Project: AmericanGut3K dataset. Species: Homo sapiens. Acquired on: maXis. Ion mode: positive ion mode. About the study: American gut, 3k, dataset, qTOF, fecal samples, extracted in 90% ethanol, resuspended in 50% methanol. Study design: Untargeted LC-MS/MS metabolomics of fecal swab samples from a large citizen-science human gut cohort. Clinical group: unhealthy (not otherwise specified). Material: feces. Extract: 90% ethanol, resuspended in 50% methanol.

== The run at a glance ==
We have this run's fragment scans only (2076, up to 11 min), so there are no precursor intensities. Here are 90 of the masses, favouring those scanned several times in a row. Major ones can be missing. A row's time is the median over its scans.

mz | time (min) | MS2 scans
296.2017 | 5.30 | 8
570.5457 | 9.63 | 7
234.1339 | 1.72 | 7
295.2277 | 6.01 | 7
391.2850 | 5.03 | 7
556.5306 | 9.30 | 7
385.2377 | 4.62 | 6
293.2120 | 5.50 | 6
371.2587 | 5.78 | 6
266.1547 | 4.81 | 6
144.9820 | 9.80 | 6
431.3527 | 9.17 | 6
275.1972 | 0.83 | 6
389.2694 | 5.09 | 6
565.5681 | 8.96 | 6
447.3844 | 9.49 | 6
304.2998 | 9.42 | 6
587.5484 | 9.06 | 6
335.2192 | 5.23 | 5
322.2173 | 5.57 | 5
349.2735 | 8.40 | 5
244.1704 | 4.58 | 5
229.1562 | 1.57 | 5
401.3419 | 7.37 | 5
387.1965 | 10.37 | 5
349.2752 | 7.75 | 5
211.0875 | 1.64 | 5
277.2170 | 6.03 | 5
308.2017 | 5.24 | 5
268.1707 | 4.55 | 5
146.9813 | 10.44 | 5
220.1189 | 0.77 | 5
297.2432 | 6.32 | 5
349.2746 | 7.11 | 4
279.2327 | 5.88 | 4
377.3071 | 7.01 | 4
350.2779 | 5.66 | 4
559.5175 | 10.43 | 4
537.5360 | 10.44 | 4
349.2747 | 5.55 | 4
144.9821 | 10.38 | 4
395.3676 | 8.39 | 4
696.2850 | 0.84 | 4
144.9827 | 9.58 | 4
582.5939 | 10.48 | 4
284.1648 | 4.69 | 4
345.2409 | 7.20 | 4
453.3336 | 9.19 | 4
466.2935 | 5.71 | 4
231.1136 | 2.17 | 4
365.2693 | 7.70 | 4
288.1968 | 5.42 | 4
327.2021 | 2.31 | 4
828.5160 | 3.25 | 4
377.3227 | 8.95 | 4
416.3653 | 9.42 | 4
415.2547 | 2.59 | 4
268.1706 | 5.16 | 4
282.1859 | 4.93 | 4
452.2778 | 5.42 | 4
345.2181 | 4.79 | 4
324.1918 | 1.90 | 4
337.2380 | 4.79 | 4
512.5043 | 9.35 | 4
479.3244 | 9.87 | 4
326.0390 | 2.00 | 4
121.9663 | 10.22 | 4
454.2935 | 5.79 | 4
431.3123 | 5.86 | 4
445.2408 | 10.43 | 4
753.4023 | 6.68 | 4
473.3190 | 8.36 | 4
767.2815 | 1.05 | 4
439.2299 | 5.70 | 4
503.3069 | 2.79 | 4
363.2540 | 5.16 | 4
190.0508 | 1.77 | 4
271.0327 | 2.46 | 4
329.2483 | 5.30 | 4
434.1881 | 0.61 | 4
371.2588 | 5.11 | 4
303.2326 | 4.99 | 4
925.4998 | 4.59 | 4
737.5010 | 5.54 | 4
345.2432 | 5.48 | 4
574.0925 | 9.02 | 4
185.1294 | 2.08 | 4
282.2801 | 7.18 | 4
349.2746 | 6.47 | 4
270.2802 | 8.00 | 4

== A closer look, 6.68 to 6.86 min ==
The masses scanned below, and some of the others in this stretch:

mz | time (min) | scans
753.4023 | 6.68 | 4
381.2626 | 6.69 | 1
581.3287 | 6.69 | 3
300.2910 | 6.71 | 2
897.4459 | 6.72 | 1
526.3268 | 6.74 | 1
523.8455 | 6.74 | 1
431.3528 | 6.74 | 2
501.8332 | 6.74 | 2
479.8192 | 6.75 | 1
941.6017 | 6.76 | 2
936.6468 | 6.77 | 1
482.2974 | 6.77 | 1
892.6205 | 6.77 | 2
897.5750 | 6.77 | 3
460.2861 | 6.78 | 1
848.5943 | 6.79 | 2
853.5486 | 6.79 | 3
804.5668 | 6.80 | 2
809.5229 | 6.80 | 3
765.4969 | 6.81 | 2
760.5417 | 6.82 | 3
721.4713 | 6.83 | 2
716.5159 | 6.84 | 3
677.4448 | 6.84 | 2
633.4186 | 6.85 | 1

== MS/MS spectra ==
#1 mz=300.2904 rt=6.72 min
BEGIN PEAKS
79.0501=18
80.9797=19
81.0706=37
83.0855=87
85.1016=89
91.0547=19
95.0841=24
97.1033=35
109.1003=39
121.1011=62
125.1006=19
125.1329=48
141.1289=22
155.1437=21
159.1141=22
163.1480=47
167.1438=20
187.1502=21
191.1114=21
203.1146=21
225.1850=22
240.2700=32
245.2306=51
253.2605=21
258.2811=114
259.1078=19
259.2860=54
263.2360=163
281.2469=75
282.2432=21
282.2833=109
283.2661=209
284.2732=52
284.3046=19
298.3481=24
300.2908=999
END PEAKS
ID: Tentatively Palmitoylethanolamide, CCCCCCCCCCCCCCCC(=O)NCCO or a related isomer (C18H37NO2, [M+H]+).
Candidates for C18H37NO2 [M+H]+, with the chance of each: Palmitoylethanolamide, CCCCCCCCCCCCCCCC(=O)NCCO: 0.35 | something else: 0.65
Annotated peaks: 81.0706: C6H9+ | 83.0855: C6H11+ | 85.1016: C6H13+ | 91.0547: C7H7+ | 121.1011: C9H13+ | 125.1329: C9H17+ | 141.1289: C9H17O+ | 155.1437: C10H19O+ | 163.1480: C12H19+ | 240.2700: C16H34N+ (loss of C2H4O2) | 258.2811: C16H36NO+ (loss of C2H2O) | 283.2661: C18H35O2+ (loss of NH3) | 300.2908: C18H38NO2+ precursor

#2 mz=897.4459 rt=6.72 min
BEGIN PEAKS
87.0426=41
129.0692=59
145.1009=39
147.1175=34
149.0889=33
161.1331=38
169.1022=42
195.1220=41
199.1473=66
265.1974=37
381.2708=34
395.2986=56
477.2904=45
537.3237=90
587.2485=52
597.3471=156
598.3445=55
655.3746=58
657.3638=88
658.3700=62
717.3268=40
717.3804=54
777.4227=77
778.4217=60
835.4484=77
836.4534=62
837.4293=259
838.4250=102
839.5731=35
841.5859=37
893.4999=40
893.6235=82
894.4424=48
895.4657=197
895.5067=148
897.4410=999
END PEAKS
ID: Mass differences fit C2H4O2 to 837.4293. Low-mass fragments fit 169.1022 C13H13+, 161.1331 C12H17+, 147.1175 C11H15+. No formula scored well. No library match.

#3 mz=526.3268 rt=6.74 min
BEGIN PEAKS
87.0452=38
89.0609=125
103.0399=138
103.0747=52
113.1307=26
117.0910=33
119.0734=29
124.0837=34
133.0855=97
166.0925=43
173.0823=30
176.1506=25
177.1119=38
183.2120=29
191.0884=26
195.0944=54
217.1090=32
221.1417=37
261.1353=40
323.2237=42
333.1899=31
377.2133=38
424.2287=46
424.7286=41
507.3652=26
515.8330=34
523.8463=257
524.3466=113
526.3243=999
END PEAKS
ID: Low-mass fragments fit 103.0399 C4H7O3+, 89.0609 C4H9O2+, 87.0452 C4H7O2+. Commonly read as 89.0609 (polyethylene glycol unit), though other structures fit. No formula scored well. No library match.

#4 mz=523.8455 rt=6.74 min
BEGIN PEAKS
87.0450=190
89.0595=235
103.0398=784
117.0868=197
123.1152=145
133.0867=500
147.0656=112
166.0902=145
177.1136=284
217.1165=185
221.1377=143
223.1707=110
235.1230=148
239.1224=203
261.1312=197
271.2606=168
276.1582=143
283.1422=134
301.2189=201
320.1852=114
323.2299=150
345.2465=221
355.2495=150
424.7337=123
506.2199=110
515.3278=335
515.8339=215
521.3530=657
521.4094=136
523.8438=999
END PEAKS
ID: Low-mass fragments fit 103.0398 C4H7O3+, 89.0595 C4H9O2+, 87.0450 C4H7O2+. Commonly read as 89.0595 (polyethylene glycol unit), though other structures fit. No formula scored well. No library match.

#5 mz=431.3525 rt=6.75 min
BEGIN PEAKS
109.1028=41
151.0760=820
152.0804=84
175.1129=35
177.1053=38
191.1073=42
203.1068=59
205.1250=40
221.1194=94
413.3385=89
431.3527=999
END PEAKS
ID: Ion C28H47O3+, likely [M+H]+ of C28H46O3; structure open.
Candidates for C28H46O3 [M+H]+, with the chance of each: Cc1c(O)cc2c(c1C)OC(C)(C(=O)CCC(C)CCCC(C)CCCC(C)C)CC2 (in silico): 0.08 | Cc1c(O)cc2c(c1C)OC(C)(CCCC(C)CCCC(C)CCCC(C)C)CC2=O: 0.04 | something else: 0.88
Annotated peaks: 151.0760: C9H11O2+ | 175.1129: C12H15O+ | 191.1073: C12H15O2+ | 203.1068: C13H15O2+ | 221.1194: C13H17O3+ | 431.3527: C28H47O3+ precursor

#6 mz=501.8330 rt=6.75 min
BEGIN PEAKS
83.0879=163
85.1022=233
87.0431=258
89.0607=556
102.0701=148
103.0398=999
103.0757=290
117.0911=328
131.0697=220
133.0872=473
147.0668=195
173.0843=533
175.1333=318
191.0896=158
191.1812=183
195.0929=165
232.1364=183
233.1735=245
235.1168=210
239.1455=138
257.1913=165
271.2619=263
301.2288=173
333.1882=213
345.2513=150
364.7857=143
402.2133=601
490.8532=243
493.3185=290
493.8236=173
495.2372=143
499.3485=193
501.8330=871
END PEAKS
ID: Low-mass fragments fit 103.0398 C4H7O3+, 89.0607 C4H9O2+, 85.1022 C6H13+. Commonly read as 89.0607 (polyethylene glycol unit), though other structures fit. No formula scored well. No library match.

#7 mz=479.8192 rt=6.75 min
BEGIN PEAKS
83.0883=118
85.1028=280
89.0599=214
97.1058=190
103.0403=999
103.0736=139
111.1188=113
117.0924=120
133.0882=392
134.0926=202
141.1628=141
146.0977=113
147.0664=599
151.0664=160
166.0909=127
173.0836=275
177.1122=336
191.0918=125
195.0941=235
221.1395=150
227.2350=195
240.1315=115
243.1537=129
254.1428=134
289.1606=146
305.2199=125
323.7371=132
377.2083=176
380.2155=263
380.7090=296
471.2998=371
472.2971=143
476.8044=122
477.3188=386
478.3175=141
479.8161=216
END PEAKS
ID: Low-mass fragments fit 146.0977 C10H12N+, 117.0924 C6H13O2+, 103.0403 C4H7O3+, 89.0599 C4H9O2+. Commonly read as 89.0599 (polyethylene glycol unit), though other structures fit. No formula scored well. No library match.

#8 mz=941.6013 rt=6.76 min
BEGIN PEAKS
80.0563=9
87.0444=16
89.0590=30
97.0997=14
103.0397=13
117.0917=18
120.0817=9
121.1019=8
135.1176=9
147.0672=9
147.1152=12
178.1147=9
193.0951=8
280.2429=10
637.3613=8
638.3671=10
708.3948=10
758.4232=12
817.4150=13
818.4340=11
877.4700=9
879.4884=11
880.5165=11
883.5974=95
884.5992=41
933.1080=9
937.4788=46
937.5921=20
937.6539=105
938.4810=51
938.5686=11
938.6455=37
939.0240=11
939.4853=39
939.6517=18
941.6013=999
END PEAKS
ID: Low-mass fragments fit 135.1176 C10H15+, 121.1019 C9H13+, 120.0817 C8H10N+, 103.0397 C4H7O3+, 87.0444 C4H7O2+. No formula scored well. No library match.

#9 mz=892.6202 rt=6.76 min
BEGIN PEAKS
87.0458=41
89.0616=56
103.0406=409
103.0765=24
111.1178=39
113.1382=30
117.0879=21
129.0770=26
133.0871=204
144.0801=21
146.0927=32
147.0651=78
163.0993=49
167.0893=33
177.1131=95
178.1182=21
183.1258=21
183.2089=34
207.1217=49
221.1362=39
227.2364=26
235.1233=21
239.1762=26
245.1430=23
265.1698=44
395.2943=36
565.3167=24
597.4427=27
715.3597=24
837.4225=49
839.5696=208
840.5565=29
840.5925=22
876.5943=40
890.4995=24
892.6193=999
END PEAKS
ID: Low-mass fragments fit 146.0927 C5H12N3O2+, 111.1178 C8H15+, 103.0765 C5H11O2+. No formula scored well. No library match.

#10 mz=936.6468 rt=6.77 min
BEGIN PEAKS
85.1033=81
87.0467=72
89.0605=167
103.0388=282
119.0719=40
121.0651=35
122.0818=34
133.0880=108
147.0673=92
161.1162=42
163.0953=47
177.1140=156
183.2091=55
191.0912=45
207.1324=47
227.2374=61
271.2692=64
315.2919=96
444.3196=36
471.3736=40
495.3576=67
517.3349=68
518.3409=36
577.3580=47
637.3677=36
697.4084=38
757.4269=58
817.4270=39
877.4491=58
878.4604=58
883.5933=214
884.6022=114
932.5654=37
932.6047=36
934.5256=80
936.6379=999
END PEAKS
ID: Low-mass fragments fit 122.0818 C4H12NO3+, 103.0388 C4H7O3+, 89.0605 C4H9O2+. Commonly read as 89.0605 (polyethylene glycol unit), though other structures fit. No formula scored well. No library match.

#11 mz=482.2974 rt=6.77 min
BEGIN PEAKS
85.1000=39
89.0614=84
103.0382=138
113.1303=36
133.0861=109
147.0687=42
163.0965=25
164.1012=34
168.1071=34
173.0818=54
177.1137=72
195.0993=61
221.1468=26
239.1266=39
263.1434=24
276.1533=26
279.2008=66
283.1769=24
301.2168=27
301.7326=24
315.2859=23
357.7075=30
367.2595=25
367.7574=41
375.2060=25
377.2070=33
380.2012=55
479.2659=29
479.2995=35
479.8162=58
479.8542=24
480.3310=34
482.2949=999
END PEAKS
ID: Best ion formula, uncertain: C22H44NO10+. The call may need more than this one scan.

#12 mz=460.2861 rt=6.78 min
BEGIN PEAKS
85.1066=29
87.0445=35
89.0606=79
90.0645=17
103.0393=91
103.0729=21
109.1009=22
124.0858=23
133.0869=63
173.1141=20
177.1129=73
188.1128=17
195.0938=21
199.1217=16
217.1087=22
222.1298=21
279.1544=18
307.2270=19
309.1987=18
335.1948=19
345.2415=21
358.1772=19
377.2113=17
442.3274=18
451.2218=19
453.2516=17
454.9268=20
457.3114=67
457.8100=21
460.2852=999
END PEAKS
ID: Low-mass fragments fit 109.1009 C8H13+, 103.0393 C4H7O3+, 89.0606 C4H9O2+, 87.0445 C4H7O2+. Commonly read as 89.0606 (polyethylene glycol unit), though other structures fit. No formula scored well. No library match.

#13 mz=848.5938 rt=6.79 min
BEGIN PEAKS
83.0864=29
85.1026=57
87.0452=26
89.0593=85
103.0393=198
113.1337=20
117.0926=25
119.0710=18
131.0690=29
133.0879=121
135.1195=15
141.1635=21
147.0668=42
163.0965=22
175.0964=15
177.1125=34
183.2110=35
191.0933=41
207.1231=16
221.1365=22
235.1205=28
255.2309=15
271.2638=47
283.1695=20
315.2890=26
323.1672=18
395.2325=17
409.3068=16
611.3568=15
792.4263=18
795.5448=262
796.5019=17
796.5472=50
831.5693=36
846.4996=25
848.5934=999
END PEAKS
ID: Mass differences fit NH3 to 831.5693. Low-mass fragments fit 141.1635 C10H21+, 119.0710 C5H11O3+, 117.0926 C6H13O2+, 113.1337 C8H17+, 103.0393 C4H7O3+, 89.0593 C4H9O2+, 87.0452 C4H7O2+, 85.1026 C6H13+, 83.0864 C6H11+. Commonly read as 89.0593 (polyethylene glycol unit), though other structures fit. No formula scored well. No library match.

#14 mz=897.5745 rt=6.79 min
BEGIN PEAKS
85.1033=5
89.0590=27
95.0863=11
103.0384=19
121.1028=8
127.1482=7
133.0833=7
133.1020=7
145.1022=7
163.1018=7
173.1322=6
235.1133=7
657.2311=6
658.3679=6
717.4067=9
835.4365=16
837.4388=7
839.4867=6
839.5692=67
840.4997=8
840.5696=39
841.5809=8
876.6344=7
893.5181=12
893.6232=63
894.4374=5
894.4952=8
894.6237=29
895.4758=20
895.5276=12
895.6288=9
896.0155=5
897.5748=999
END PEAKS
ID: Low-mass fragments fit 145.1022 C11H13+, 127.1482 C9H19+, 121.1028 C9H13+, 103.0384 C4H7O3+, 95.0863 C7H11+. No formula scored well. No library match.

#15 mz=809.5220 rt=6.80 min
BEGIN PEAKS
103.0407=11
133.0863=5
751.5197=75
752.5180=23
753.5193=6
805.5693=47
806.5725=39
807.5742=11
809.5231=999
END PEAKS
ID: Tentatively CCCCCCCCCCCCCOCCOCCOCCOCCOCCOCCOCCOCCOCCOCCOCCOCCOCC(=O)O or a related isomer (C39H78O15, [M+Na]+).

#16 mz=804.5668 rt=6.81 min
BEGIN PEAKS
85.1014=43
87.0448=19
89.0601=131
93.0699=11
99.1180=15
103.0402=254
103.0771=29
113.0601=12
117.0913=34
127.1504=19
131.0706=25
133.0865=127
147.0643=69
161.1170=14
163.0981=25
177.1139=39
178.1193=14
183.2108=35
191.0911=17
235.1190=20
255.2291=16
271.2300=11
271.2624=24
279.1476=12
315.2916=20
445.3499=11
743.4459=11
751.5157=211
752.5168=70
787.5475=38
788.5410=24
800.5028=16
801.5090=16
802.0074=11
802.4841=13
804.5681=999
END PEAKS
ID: Comes out with scan 15, and together they fit one molecule, C39H78O15, as [M+Na]+ there and [M+NH4]+ here. [M+NH4]+ of C39H78O15; probably CCCCCCCCCCCCCOCCOCCOCCOCCOCCOCCOCCOCCOCCOCCOCCOCCOCC(=O)O or a near isomer.
Annotated peaks: 85.1014: C6H13+ | 87.0448: C4H7O2+ | 89.0601: C4H9O2+ | 93.0699: C7H9+ | 99.1180: C7H15+ | 103.0402: C4H7O3+ | 113.0601: C6H9O2+ | 117.0913: C6H13O2+ | 131.0706: C6H11O3+ | 161.1170: C8H17O3+ | 163.0981: C7H15O4+ | 183.2108: C13H27+ | 191.0911: C8H15O5+ | 235.1190: C10H19O6+ | 315.2916: C19H39O3+ | 787.5475: C39H79O15+ (loss of NH3) | 788.5410: C38H78NO15+ (loss of CH4) | 804.5681: C39H82NO15+ precursor

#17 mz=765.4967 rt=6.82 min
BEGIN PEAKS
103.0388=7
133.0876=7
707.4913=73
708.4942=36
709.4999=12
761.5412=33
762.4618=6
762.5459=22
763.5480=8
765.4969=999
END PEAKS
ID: Composition C37H74NaO14+; not identified further. Another ion of the same compound would help confirm this.

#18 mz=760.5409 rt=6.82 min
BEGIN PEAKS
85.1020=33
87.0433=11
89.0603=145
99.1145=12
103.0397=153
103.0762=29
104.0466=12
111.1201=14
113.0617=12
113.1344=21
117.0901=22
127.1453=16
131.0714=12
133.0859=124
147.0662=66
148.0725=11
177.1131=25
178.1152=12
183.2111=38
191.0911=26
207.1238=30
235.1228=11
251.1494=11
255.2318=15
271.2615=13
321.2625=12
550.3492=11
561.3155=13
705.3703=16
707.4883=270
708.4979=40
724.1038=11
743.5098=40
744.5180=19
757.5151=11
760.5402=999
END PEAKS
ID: Ion C37H78NO14+, likely [M+NH4]+ of C37H74O14; structure open.
Candidates for C37H74O14 [M+NH4]+, with the chance of each: CCCCCCCCCCCCCOCCOCCOCCOCCOCCOCCOCCOCCOCCOCCOCCOCC(=O)O: 0.49 | something else: 0.51
Annotated peaks: 85.1020: C6H13+ | 89.0603: C4H9O2+ | 103.0397: C4H7O3+ | 103.0762: C5H11O2+ | 131.0714: C6H11O3+ | 147.0662: C6H11O4+ | 183.2111: C13H27+ | 191.0911: C8H15O5+ | 207.1238: C9H19O5+ | 251.1494: C11H23O6+ | 255.2318: C16H31O2+ | 561.3155: C24H49O14+ | 744.5180: C36H74NO14+ (loss of CH4) | 760.5402: C37H78NO14+ precursor

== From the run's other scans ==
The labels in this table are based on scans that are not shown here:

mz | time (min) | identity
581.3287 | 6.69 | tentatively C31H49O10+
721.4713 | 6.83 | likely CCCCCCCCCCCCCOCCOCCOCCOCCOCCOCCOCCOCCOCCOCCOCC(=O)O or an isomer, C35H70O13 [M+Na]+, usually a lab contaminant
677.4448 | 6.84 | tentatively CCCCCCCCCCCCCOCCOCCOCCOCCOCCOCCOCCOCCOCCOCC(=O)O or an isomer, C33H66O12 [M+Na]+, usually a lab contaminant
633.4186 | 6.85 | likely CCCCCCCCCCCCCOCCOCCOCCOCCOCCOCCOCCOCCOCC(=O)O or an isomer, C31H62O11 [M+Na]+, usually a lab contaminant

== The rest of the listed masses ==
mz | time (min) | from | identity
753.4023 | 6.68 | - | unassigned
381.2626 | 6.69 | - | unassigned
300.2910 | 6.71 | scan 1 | tentatively Palmitoylethanolamide or an isomer, C18H37NO2 [M+H]+
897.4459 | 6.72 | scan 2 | unassigned
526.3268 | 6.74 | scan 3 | unassigned
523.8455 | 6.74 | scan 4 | unassigned
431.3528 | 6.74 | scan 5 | probably C28H46O3 [M+H]+
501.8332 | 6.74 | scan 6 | unassigned
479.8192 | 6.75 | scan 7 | unassigned
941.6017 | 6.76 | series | probably a PEG-type polymer or detergent, one of a series with steps of C2H4O
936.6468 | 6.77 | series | probably a PEG-type polymer or detergent, one of a series with steps of C2H4O
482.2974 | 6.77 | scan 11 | tentatively C22H44NO10+
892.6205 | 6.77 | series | probably a PEG-type polymer or detergent, one of a series with steps of C2H4O
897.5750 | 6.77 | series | probably a PEG-type polymer or detergent, one of a series with steps of C2H4O
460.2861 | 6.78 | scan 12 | unassigned
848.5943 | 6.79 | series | probably a PEG-type polymer or detergent, one of a series with steps of C2H4O
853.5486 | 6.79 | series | probably a PEG-type polymer or detergent, one of a series with steps of C2H4O
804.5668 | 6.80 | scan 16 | likely CCCCCCCCCCCCCOCCOCCOCCOCCOCCOCCOCCOCCOCCOCCOCCOCCOCC(=O)O or an isomer, C39H78O15 [M+NH4]+, usually a lab contaminant
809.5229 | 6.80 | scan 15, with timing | probably [M+Na]+ of the molecule that gives 804.5668 (C39H78O15), usually a lab contaminant
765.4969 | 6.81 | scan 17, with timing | probably [M+Na]+ of the molecule that gives 760.5417 (C37H74O14), in a PEG-type series, so probably a contaminant
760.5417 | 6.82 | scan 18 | probably C37H74O14 [M+NH4]+, in a PEG-type series, so probably a contaminant
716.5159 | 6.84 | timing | probably [M+NH4]+ of the molecule that gives 721.4713 (C35H70O13), usually a lab contaminant

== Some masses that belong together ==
- At 6.80 min, 2 masses probably come from one molecule, likely CCCCCCCCCCCCCOCCOCCOCCOCCOCCOCCOCCOCCOCCOCCOCCOCCOCC(=O)O or an isomer (C39H78O15), usually a lab contaminant: 804.5668 [M+NH4]+ and 809.5229 [M+Na]+.
- At 6.82 min, 2 masses probably come from one molecule, C37H74O14, in a PEG-type series, so probably a contaminant: 760.5417 [M+NH4]+ and 765.4969 [M+Na]+.
- At 6.83 min, 2 masses probably come from one molecule, likely CCCCCCCCCCCCCOCCOCCOCCOCCOCCOCCOCCOCCOCCOCCOCC(=O)O or an isomer (C35H70O13), usually a lab contaminant: 721.4713 [M+Na]+ and 716.5159 [M+NH4]+.